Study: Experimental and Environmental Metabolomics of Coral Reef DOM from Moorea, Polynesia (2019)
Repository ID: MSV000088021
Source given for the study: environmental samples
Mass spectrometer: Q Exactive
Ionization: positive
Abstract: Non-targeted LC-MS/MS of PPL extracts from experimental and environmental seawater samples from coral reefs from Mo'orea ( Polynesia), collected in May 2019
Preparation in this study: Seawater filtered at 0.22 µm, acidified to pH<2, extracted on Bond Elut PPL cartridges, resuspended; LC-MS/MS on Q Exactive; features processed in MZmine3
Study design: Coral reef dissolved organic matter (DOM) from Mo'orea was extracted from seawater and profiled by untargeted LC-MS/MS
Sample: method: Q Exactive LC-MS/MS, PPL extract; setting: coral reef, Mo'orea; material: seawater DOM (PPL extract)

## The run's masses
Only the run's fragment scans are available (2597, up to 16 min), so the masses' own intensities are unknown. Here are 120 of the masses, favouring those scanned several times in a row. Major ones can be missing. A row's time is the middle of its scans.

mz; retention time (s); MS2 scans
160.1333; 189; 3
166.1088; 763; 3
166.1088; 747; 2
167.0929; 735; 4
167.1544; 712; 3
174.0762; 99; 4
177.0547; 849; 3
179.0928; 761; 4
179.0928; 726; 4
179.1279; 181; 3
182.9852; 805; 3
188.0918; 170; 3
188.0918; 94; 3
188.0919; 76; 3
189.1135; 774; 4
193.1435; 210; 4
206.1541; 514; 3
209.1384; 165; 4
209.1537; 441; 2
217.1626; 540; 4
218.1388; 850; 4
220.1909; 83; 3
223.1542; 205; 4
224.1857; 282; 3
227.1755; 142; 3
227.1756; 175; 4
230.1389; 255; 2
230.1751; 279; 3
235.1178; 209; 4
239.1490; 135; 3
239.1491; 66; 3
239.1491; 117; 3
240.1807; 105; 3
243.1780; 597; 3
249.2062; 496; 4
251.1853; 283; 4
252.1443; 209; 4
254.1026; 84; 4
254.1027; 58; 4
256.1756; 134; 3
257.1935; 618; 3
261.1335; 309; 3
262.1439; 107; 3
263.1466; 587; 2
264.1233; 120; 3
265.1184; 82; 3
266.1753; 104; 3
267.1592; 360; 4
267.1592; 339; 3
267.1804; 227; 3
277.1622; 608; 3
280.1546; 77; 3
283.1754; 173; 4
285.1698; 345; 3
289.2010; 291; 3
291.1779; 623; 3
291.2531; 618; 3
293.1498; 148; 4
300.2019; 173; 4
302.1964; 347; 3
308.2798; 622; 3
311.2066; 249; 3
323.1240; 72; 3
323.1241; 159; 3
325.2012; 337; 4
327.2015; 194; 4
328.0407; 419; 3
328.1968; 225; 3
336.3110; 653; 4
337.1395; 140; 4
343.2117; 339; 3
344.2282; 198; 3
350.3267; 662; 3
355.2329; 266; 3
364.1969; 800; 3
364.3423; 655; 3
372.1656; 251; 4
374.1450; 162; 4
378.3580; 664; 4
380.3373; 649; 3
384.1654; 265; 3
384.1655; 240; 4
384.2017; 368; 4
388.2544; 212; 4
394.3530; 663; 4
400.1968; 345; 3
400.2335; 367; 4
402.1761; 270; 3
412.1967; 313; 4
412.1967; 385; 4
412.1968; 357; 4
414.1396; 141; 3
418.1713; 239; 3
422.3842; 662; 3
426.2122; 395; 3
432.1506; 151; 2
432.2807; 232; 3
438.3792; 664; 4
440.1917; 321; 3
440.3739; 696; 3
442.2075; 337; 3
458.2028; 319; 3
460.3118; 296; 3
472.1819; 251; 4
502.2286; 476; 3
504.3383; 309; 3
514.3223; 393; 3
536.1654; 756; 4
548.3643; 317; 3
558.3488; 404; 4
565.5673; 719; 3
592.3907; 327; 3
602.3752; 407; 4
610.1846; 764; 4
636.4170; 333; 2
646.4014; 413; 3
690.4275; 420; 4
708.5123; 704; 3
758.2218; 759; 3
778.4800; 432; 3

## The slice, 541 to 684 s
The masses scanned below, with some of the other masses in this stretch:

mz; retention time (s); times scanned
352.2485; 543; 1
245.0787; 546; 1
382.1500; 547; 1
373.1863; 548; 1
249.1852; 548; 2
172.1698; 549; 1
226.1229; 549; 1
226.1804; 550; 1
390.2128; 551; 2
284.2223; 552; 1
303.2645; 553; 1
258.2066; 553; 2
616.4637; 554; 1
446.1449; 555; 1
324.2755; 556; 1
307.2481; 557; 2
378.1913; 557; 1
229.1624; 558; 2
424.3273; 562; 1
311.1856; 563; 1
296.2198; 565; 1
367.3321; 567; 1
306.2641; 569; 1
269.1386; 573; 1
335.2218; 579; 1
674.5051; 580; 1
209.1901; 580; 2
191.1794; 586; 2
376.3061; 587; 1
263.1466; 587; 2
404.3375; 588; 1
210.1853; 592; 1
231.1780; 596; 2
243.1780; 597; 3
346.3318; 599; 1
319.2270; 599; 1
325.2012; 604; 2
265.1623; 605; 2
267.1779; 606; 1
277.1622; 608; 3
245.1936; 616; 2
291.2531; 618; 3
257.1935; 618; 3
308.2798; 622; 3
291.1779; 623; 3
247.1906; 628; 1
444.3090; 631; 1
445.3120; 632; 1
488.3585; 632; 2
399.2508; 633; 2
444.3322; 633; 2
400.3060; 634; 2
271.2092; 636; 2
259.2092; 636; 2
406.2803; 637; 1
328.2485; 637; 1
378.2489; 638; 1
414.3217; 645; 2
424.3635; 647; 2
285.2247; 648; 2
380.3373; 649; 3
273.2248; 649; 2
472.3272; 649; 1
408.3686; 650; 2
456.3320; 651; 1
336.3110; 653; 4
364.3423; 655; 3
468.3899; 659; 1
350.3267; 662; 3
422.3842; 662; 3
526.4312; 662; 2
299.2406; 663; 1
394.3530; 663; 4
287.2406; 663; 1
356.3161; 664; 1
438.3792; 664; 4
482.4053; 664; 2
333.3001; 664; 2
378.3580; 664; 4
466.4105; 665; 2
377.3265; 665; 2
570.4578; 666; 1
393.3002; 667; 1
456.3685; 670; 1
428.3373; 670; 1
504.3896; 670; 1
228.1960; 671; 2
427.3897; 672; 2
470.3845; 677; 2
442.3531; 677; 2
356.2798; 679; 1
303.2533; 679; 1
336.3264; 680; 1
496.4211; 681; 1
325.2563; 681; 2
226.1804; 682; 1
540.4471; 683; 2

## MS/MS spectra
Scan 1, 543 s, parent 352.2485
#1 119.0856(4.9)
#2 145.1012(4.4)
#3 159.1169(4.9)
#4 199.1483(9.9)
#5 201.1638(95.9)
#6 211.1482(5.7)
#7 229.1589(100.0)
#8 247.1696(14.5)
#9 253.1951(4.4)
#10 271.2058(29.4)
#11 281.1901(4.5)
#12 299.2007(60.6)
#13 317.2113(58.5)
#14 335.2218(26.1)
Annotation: Losses from the precursor: NH3 to 335.2218, H2O + NH3 to 317.2113. C20H34NO4+; most likely C20H30O4 as [M+NH4]+. No structure assigned.

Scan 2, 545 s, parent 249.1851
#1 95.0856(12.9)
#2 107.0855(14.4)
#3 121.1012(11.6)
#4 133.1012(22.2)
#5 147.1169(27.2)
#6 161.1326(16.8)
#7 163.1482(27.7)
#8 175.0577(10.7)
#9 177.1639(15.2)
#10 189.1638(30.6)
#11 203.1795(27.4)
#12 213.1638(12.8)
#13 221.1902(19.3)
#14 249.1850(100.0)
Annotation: The ion is C16H25O2+.

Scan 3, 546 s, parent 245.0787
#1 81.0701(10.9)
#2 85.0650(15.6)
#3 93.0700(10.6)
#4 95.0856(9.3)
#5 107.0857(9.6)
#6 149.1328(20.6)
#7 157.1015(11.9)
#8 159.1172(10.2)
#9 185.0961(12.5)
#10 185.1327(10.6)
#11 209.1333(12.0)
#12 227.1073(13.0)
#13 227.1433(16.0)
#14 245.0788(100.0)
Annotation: Ion formula probably C12H14NaO4+. A better scan would help confirm this.

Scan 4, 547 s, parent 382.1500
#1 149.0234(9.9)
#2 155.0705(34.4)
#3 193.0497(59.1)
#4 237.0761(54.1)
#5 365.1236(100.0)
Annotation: C18H24NO8+; most likely C18H20O8 as [M+NH4]+. No structure assigned. Class: Carboxylic acids and derivatives.
Chance of each structure for C18H20O8 [M+NH4]+: O=C1CCCCC(=O)OCCOC(=O)c2cccc(c2)C(=O)OCCO1: 15%; O=C1CCCCC(=O)OCCOC(=O)c2ccccc2C(=O)OCCO1 (in silico): 5%; O=C1CCCCC(=O)OCCOC(=O)c2ccc(cc2)C(=O)OCCO1 (in silico): 3%; not listed: 77%

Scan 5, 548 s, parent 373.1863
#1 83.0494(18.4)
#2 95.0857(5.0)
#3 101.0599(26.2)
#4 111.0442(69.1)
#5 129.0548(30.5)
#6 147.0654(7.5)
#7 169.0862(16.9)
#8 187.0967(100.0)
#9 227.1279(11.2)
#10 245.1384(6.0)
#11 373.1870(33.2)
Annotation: The ion is C18H29O8+.

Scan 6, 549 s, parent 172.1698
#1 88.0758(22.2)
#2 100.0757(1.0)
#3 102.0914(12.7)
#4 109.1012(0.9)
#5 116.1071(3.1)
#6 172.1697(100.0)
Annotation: C10H22NO+; most likely C10H21NO as [M+H]+. No structure assigned.
Chance of each structure for C10H21NO [M+H]+: Decanamide, CCCCCCCCCC(N)=O: 20%; not listed: 80%

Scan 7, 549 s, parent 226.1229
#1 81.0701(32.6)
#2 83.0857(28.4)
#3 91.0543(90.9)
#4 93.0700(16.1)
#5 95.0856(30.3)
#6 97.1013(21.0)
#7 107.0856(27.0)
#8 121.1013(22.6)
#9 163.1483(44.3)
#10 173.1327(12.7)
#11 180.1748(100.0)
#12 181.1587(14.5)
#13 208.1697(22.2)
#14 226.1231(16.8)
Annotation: The ion is C15H16NO+.

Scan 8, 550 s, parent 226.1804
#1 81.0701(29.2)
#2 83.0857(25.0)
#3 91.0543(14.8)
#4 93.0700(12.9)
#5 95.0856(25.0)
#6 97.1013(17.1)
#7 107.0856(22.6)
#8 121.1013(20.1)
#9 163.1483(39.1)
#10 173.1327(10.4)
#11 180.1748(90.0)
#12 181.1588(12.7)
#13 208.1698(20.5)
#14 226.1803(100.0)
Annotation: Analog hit: Brassylic acid | O=C(O)CCCCCCCCCCCC(=O)O | [M+H-H2O]+ | delta -0.9840 | +HN -O. 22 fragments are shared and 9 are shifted. Ion formula C13H24NO2+. Reads as O replaced by NH (such as acid to amide). The link is tentative.

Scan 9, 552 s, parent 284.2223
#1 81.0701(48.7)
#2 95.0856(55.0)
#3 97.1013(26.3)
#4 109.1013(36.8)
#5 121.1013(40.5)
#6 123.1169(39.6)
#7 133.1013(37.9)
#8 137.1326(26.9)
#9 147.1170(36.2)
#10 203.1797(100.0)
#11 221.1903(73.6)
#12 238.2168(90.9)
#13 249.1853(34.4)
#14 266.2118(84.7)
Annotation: The ion is C16H30NO3+.

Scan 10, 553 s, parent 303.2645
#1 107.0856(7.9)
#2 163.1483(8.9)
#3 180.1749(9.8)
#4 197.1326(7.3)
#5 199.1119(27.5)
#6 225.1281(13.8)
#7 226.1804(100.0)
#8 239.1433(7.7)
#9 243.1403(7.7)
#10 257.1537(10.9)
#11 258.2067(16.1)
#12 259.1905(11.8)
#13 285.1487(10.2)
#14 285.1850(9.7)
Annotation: Losses from the precursor: C2H7N to 258.2067. Ion formula probably C16H35N2O3+.

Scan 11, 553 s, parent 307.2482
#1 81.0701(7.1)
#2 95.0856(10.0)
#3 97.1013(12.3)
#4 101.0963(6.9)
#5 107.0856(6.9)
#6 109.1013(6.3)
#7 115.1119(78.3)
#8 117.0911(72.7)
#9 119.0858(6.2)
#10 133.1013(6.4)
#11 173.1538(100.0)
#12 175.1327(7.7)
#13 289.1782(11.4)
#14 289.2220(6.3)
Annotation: C16H35O5+; most likely C16H34O5 as [M+H]+. No structure assigned. Class: Organooxygen compounds.

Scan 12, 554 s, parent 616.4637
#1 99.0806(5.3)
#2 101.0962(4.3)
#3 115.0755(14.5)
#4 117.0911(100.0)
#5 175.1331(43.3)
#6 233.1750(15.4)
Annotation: [M+NH4]+ of C30H62O11: PPG (10), CC(O)COC(C)COC(C)COC(C)COC(C)COC(C)COC(C)COC(C)COC(C)COC(C)CO, or an isomer much like it. Class: Organooxygen compounds.
Chance of each structure for C30H62O11 [M+NH4]+: PPG (10), CC(O)COC(C)COC(C)COC(C)COC(C)COC(C)COC(C)COC(C)COC(C)COC(C)CO: 48%; CC(O)COC(C)COC(C)COC(C)COC(C)COCC(C)OCC(C)OCC(C)OCC(C)OCC(C)O: 10%; not listed: 42%

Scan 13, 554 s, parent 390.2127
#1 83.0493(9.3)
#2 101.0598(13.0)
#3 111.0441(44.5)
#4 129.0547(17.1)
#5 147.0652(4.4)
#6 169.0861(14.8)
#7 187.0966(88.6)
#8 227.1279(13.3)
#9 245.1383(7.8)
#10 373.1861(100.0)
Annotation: The ion is C18H32NO8+.

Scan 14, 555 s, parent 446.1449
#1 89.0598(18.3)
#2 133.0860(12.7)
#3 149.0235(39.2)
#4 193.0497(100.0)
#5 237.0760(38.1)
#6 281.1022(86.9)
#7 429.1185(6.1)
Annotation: The ion is C22H24NO9+. Class: Carboxylic acids and derivatives.

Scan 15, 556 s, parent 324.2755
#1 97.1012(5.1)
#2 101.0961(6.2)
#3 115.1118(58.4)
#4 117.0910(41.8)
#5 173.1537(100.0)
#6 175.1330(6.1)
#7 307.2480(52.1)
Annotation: Elutes with scan 11, and the two masses fit one molecule, C16H34O5, as [M+H]+ there and [M+NH4]+ here. Going by this scan only: Losses from the precursor: NH3 to 307.2480. By mass alone: 117.0910 C6H13O2+, 115.1118 C7H15O+, 101.0961 C6H13O+, 97.1012 C7H13+. Formula: undetermined. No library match.

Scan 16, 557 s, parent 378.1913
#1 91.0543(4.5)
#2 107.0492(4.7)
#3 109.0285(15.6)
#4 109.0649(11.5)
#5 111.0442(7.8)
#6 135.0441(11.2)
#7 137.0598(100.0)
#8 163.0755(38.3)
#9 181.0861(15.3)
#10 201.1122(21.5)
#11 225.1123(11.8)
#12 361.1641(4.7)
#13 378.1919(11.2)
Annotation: [M+NH4]+ of C20H24O6; best candidate, uncertain: Dibenzo-18-crown-6, c1ccc2c(c1)OCCOCCOc1ccccc1OCCOCCO2.
Chance of each structure for C20H24O6 [M+NH4]+: Dibenzo-18-crown-6, c1ccc2c(c1)OCCOCCOc1ccccc1OCCOCCO2: 69%; c1ccc2c(c1)OCCOCCOCCOc1ccccc1OCCO2: 7%; not listed: 24%

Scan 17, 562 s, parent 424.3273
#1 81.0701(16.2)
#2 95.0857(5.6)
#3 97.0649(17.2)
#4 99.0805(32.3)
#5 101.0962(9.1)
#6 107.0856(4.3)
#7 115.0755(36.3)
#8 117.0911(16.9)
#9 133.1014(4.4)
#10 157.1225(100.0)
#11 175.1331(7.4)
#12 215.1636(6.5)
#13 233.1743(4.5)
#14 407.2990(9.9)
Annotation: Tentatively C=CCOCC(C)OCC(C)OCC(C)OCC(C)OCC(C)OCC(C)O or a related isomer (C21H42O7, [M+NH4]+). Class: Organooxygen compounds.
Chance of each structure for C21H42O7 [M+NH4]+: C=CCOCC(C)OCC(C)OCC(C)OCC(C)OCC(C)OCC(C)O: 41%; not listed: 59%

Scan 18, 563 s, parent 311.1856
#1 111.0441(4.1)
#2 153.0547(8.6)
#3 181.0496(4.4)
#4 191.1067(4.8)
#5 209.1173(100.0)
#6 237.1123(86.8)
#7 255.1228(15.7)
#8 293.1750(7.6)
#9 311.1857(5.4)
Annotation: Losses from the precursor: C4H8 to 255.1228. C17H27O5+; most likely C17H26O5 as [M+H]+. No structure assigned.

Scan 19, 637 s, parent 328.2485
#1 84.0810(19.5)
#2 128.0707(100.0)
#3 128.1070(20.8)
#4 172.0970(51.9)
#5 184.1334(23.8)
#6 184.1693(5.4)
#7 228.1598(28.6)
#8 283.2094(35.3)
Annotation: C18H34NO4+; most likely C18H33NO4 as [M+H]+. No structure assigned.

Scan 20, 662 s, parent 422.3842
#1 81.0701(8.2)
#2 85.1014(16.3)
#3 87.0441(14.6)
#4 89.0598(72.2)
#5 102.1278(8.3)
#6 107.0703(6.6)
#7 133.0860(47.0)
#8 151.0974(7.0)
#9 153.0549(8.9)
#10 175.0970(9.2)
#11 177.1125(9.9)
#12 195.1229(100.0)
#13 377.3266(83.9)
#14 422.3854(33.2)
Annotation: C23H52NO5+; most likely C23H48O5 as [M+NH4]+. No structure assigned. Class: Organooxygen compounds.
Chance of each structure for C23H48O5 [M+NH4]+: 2-[2-[2-(2-pentadecoxyethoxy)ethoxy]ethoxy]ethanol, CCCCCCCCCCCCCCCOCCOCCOCCOCCO: 45%; CCCCCCCCCCCC(C)CCOCCOCCOCCOCCO (in silico): 3%; not listed: 52%

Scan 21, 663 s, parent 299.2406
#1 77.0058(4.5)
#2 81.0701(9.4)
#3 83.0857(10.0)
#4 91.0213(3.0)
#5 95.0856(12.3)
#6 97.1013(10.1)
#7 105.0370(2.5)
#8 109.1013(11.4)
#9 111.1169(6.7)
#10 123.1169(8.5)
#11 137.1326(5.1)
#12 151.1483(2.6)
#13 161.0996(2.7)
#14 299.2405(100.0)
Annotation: C18H35OS+; most likely C18H34OS as [M+H]+. No structure assigned.

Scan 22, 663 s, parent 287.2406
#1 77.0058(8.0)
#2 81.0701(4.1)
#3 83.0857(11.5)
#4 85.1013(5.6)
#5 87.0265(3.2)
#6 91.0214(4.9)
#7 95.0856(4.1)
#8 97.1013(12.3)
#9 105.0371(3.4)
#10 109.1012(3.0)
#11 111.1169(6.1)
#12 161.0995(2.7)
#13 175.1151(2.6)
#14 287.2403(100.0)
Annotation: C17H35OS+; most likely C17H34OS as [M+H]+. No structure assigned.

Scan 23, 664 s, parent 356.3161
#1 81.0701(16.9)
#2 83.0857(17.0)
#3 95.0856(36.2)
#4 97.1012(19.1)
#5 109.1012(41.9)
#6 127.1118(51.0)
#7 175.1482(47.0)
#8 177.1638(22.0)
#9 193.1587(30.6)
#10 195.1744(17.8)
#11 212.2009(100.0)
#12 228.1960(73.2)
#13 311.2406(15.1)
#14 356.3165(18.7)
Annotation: The ion is C21H42NO3+.

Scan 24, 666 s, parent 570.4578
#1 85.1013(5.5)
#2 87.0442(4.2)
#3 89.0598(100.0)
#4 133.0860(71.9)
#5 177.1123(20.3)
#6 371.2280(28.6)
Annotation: C29H64NO9+; most likely C29H60O9 as [M+NH4]+. No structure assigned. Class: Organooxygen compounds.
Chance of each structure for C29H60O9 [M+NH4]+: CCCCCCCCCCCC(C)OCCOCCOCCOCCOCCOCCOCCOCCO: 26%; CCCCCCCCCCCCCOCCOCCOCCOCCOCCOCCOCCOCCO: 14%; CCCCCCCCCCC(CC)OCCOCCOCCOCCOCCOCCOCCOCCO (in silico): 4%; CCCCCCC(CCCCCC)OCCOCCOCCOCCOCCOCCOCCOCCO (in silico): 3%; not listed: 53%

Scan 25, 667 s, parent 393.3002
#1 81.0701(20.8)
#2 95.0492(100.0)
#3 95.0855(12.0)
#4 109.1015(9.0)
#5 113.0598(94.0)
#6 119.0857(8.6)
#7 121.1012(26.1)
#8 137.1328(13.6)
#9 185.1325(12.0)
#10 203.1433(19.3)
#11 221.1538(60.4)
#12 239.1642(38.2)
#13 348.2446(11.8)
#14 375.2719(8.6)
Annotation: The ion is C24H41O4+.

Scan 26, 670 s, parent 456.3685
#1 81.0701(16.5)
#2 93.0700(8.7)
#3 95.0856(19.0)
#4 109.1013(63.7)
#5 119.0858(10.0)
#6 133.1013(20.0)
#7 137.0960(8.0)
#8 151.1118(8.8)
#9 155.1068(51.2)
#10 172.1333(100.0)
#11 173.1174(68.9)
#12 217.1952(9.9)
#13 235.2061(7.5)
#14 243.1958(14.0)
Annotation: Ion formula probably C26H50NO5+.

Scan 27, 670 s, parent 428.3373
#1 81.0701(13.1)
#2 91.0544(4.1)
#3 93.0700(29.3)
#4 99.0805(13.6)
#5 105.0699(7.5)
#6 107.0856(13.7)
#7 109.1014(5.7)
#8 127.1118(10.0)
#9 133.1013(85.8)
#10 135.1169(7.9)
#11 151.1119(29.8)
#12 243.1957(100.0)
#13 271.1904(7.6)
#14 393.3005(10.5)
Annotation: C24H46NO5+; most likely C24H42O5 as [M+NH4]+. No structure assigned.

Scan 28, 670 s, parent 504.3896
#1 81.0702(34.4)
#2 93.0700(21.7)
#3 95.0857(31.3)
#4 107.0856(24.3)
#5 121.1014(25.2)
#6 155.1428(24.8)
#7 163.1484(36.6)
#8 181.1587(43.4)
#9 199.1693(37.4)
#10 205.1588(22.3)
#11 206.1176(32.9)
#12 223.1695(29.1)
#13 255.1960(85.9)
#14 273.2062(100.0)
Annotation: The ion is C27H54NO7+.

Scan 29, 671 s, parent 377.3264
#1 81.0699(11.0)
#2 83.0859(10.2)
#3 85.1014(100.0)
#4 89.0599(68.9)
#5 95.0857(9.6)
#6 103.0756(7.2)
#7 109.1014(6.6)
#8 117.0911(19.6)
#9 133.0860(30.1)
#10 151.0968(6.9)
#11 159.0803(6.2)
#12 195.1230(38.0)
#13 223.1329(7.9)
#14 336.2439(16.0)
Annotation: C21H45O5+; most likely C21H44O5 as [M+H]+. No structure assigned. Class: Organooxygen compounds.

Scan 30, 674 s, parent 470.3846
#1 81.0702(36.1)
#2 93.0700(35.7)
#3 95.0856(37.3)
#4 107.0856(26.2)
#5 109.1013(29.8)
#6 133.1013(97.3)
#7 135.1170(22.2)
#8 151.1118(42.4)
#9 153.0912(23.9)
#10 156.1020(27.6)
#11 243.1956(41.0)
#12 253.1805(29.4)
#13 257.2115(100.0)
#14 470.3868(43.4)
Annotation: Ion formula probably C27H52NO5+.

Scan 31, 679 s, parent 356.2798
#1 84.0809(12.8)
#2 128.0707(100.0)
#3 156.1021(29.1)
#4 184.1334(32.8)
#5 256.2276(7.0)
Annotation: The ion is C20H38NO4+.

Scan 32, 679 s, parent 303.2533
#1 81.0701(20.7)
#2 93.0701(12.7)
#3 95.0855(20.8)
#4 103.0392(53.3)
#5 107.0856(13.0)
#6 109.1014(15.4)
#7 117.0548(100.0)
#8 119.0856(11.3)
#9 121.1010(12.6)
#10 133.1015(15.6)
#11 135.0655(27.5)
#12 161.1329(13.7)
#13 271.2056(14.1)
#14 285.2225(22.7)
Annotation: Ion formula probably C17H35O4+. A better scan would help confirm this.

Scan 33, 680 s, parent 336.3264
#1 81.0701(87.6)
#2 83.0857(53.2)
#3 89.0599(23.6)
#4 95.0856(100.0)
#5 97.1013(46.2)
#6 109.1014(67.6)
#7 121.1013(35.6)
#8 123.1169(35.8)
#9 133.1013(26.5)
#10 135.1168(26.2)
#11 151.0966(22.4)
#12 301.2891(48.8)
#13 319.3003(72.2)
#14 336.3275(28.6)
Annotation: C22H42NO+; most likely C22H41NO as [M+H]+. No structure assigned.

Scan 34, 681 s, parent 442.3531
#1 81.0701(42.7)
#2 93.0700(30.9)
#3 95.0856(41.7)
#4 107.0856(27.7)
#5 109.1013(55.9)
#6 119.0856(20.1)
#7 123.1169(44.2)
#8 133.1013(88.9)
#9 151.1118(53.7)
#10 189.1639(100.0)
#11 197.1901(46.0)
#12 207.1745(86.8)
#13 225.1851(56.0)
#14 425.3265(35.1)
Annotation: C25H48NO5+; most likely C25H44O5 as [M+NH4]+. No structure assigned.

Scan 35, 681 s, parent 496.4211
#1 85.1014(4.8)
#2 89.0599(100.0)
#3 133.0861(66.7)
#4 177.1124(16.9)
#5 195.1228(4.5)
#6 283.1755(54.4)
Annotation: C26H58NO7+; most likely C26H54O7 as [M+NH4]+. No structure assigned. Class: Organooxygen compounds.

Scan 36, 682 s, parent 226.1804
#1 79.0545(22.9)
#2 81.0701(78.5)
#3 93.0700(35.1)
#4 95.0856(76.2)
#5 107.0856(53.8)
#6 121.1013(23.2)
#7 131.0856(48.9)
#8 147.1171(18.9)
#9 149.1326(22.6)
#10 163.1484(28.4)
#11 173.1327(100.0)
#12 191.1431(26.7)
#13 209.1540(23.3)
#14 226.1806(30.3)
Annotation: Level 3: related to the [M+H-H2O]+ ion of Brassylic acid, O=C(O)CCCCCCCCCCCC(=O)O, with +HN -O (-0.9840 Da). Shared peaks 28, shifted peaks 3. That gives C13H24NO2+. Most simply O replaced by NH (such as acid to amide), position undetermined. The scaffold is a hypothesis.

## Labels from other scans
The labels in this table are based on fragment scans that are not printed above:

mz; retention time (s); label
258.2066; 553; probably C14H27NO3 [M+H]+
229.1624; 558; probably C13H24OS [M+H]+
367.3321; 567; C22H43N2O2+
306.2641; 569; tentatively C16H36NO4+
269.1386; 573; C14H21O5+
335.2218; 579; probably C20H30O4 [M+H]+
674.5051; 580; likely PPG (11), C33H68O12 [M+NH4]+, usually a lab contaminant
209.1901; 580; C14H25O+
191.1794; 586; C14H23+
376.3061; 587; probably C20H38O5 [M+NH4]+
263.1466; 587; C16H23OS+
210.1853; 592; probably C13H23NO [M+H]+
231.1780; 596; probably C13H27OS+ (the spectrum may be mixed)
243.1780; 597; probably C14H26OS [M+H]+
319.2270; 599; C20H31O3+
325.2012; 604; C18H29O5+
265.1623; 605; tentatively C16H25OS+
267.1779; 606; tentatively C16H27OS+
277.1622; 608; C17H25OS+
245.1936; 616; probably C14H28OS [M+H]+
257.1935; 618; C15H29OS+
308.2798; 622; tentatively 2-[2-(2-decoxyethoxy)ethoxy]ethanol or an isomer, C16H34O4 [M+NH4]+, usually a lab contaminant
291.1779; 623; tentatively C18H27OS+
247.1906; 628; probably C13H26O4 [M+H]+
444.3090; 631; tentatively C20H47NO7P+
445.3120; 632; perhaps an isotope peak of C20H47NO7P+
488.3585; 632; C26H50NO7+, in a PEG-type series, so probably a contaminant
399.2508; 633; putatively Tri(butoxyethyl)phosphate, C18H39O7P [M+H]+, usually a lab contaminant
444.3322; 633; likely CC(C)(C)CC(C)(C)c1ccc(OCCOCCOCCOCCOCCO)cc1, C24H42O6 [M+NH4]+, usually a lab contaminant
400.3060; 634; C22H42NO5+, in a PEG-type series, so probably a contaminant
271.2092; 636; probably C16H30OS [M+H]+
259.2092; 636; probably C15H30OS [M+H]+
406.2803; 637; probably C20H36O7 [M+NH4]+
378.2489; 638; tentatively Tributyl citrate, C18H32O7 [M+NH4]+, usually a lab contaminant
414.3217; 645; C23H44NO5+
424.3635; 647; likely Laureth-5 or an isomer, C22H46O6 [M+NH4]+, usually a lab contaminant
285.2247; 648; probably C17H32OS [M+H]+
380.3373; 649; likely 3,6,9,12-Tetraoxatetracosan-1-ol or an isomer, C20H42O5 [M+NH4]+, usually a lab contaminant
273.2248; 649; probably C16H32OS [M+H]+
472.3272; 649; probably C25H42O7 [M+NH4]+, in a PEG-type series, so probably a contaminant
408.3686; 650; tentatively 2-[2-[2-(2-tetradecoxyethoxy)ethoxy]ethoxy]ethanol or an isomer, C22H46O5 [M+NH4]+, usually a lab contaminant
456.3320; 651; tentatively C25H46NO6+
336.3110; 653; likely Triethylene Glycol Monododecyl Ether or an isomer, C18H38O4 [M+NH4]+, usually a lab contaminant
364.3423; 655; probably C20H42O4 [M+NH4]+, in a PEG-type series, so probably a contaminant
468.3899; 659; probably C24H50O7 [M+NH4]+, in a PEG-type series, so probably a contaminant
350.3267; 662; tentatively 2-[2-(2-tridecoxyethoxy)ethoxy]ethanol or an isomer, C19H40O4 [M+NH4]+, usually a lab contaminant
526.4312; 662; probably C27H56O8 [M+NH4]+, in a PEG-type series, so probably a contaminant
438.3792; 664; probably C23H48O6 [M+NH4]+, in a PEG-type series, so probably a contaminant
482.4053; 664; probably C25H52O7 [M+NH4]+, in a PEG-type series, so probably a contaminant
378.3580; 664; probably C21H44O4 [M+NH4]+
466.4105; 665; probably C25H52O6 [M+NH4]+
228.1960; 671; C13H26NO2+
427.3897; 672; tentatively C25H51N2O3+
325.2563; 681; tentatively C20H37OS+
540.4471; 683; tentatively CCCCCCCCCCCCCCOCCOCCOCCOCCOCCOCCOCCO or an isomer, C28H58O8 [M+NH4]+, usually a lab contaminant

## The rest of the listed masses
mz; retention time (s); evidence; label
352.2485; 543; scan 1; probably C20H30O4 [M+NH4]+
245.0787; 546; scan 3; tentatively C12H14NaO4+
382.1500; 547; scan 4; probably C18H20O8 [M+NH4]+
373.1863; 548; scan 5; C18H29O8+
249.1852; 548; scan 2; C16H25O2+
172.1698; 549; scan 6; probably C10H21NO [M+H]+
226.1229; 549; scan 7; C15H16NO+
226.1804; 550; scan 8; C13H24NO2+
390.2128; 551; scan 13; C18H32NO8+
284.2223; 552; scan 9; C16H30NO3+
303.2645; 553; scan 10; tentatively C16H35N2O3+
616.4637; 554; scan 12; PPG (10) or an isomer, C30H62O11 [M+NH4]+, usually a lab contaminant
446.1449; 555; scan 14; C22H24NO9+
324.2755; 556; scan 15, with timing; probably [M+NH4]+ of the molecule that gives 307.2481 (C16H34O5)
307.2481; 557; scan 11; probably C16H34O5 [M+H]+
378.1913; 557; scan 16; tentatively Dibenzo-18-crown-6, C20H24O6 [M+NH4]+, usually a lab contaminant
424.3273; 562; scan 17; tentatively C=CCOCC(C)OCC(C)OCC(C)OCC(C)OCC(C)OCC(C)O or an isomer, C21H42O7 [M+NH4]+, usually a lab contaminant
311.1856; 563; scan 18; probably C17H26O5 [M+H]+
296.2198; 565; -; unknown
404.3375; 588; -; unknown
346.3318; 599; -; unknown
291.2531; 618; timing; probably [M+H]+ of the molecule that gives 308.2798 (tentatively 2-[2-(2-decoxyethoxy)ethoxy]ethanol or an isomer), usually a lab contaminant
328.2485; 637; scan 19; probably C18H33NO4 [M+H]+
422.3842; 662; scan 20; probably C23H48O5 [M+NH4]+
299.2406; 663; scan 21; probably C18H34OS [M+H]+
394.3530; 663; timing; probably [M+NH4]+ of the molecule that gives 377.3265 (C21H44O5)
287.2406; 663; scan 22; probably C17H34OS [M+H]+
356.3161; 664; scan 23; C21H42NO3+
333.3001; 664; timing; probably [M+H]+ of the molecule that gives 350.3267 (tentatively 2-[2-(2-tridecoxyethoxy)ethoxy]ethanol or an isomer), usually a lab contaminant
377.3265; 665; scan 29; probably C21H44O5 [M+H]+
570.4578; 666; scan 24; probably C29H60O9 [M+NH4]+, in a PEG-type series, so probably a contaminant
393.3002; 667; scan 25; C24H41O4+
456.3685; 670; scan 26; tentatively C26H50NO5+
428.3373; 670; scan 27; probably C24H42O5 [M+NH4]+
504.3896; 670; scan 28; C27H54NO7+
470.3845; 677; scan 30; tentatively C27H52NO5+
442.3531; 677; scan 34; probably C25H44O5 [M+NH4]+
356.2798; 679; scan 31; C20H38NO4+
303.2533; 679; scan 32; tentatively C17H35O4+
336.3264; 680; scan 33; probably C22H41NO [M+H]+
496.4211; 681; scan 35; probably C26H54O7 [M+NH4]+, in a PEG-type series, so probably a contaminant
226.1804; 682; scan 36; C13H24NO2+

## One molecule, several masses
- At 557 s, 2 masses probably come from one molecule, C16H34O5: 307.2481 [M+H]+ and 324.2755 [M+NH4]+.
- At 622 s, 2 masses probably come from one molecule, tentatively 2-[2-(2-decoxyethoxy)ethoxy]ethanol or an isomer (C16H34O4), usually a lab contaminant: 308.2798 [M+NH4]+ and 291.2531 [M+H]+.
- At 662 s, 2 masses probably come from one molecule, tentatively 2-[2-(2-tridecoxyethoxy)ethoxy]ethanol or an isomer (C19H40O4), usually a lab contaminant: 350.3267 [M+NH4]+ and 333.3001 [M+H]+.
- At 665 s, 2 masses probably come from one molecule, C21H44O5: 377.3265 [M+H]+ and 394.3530 [M+NH4]+.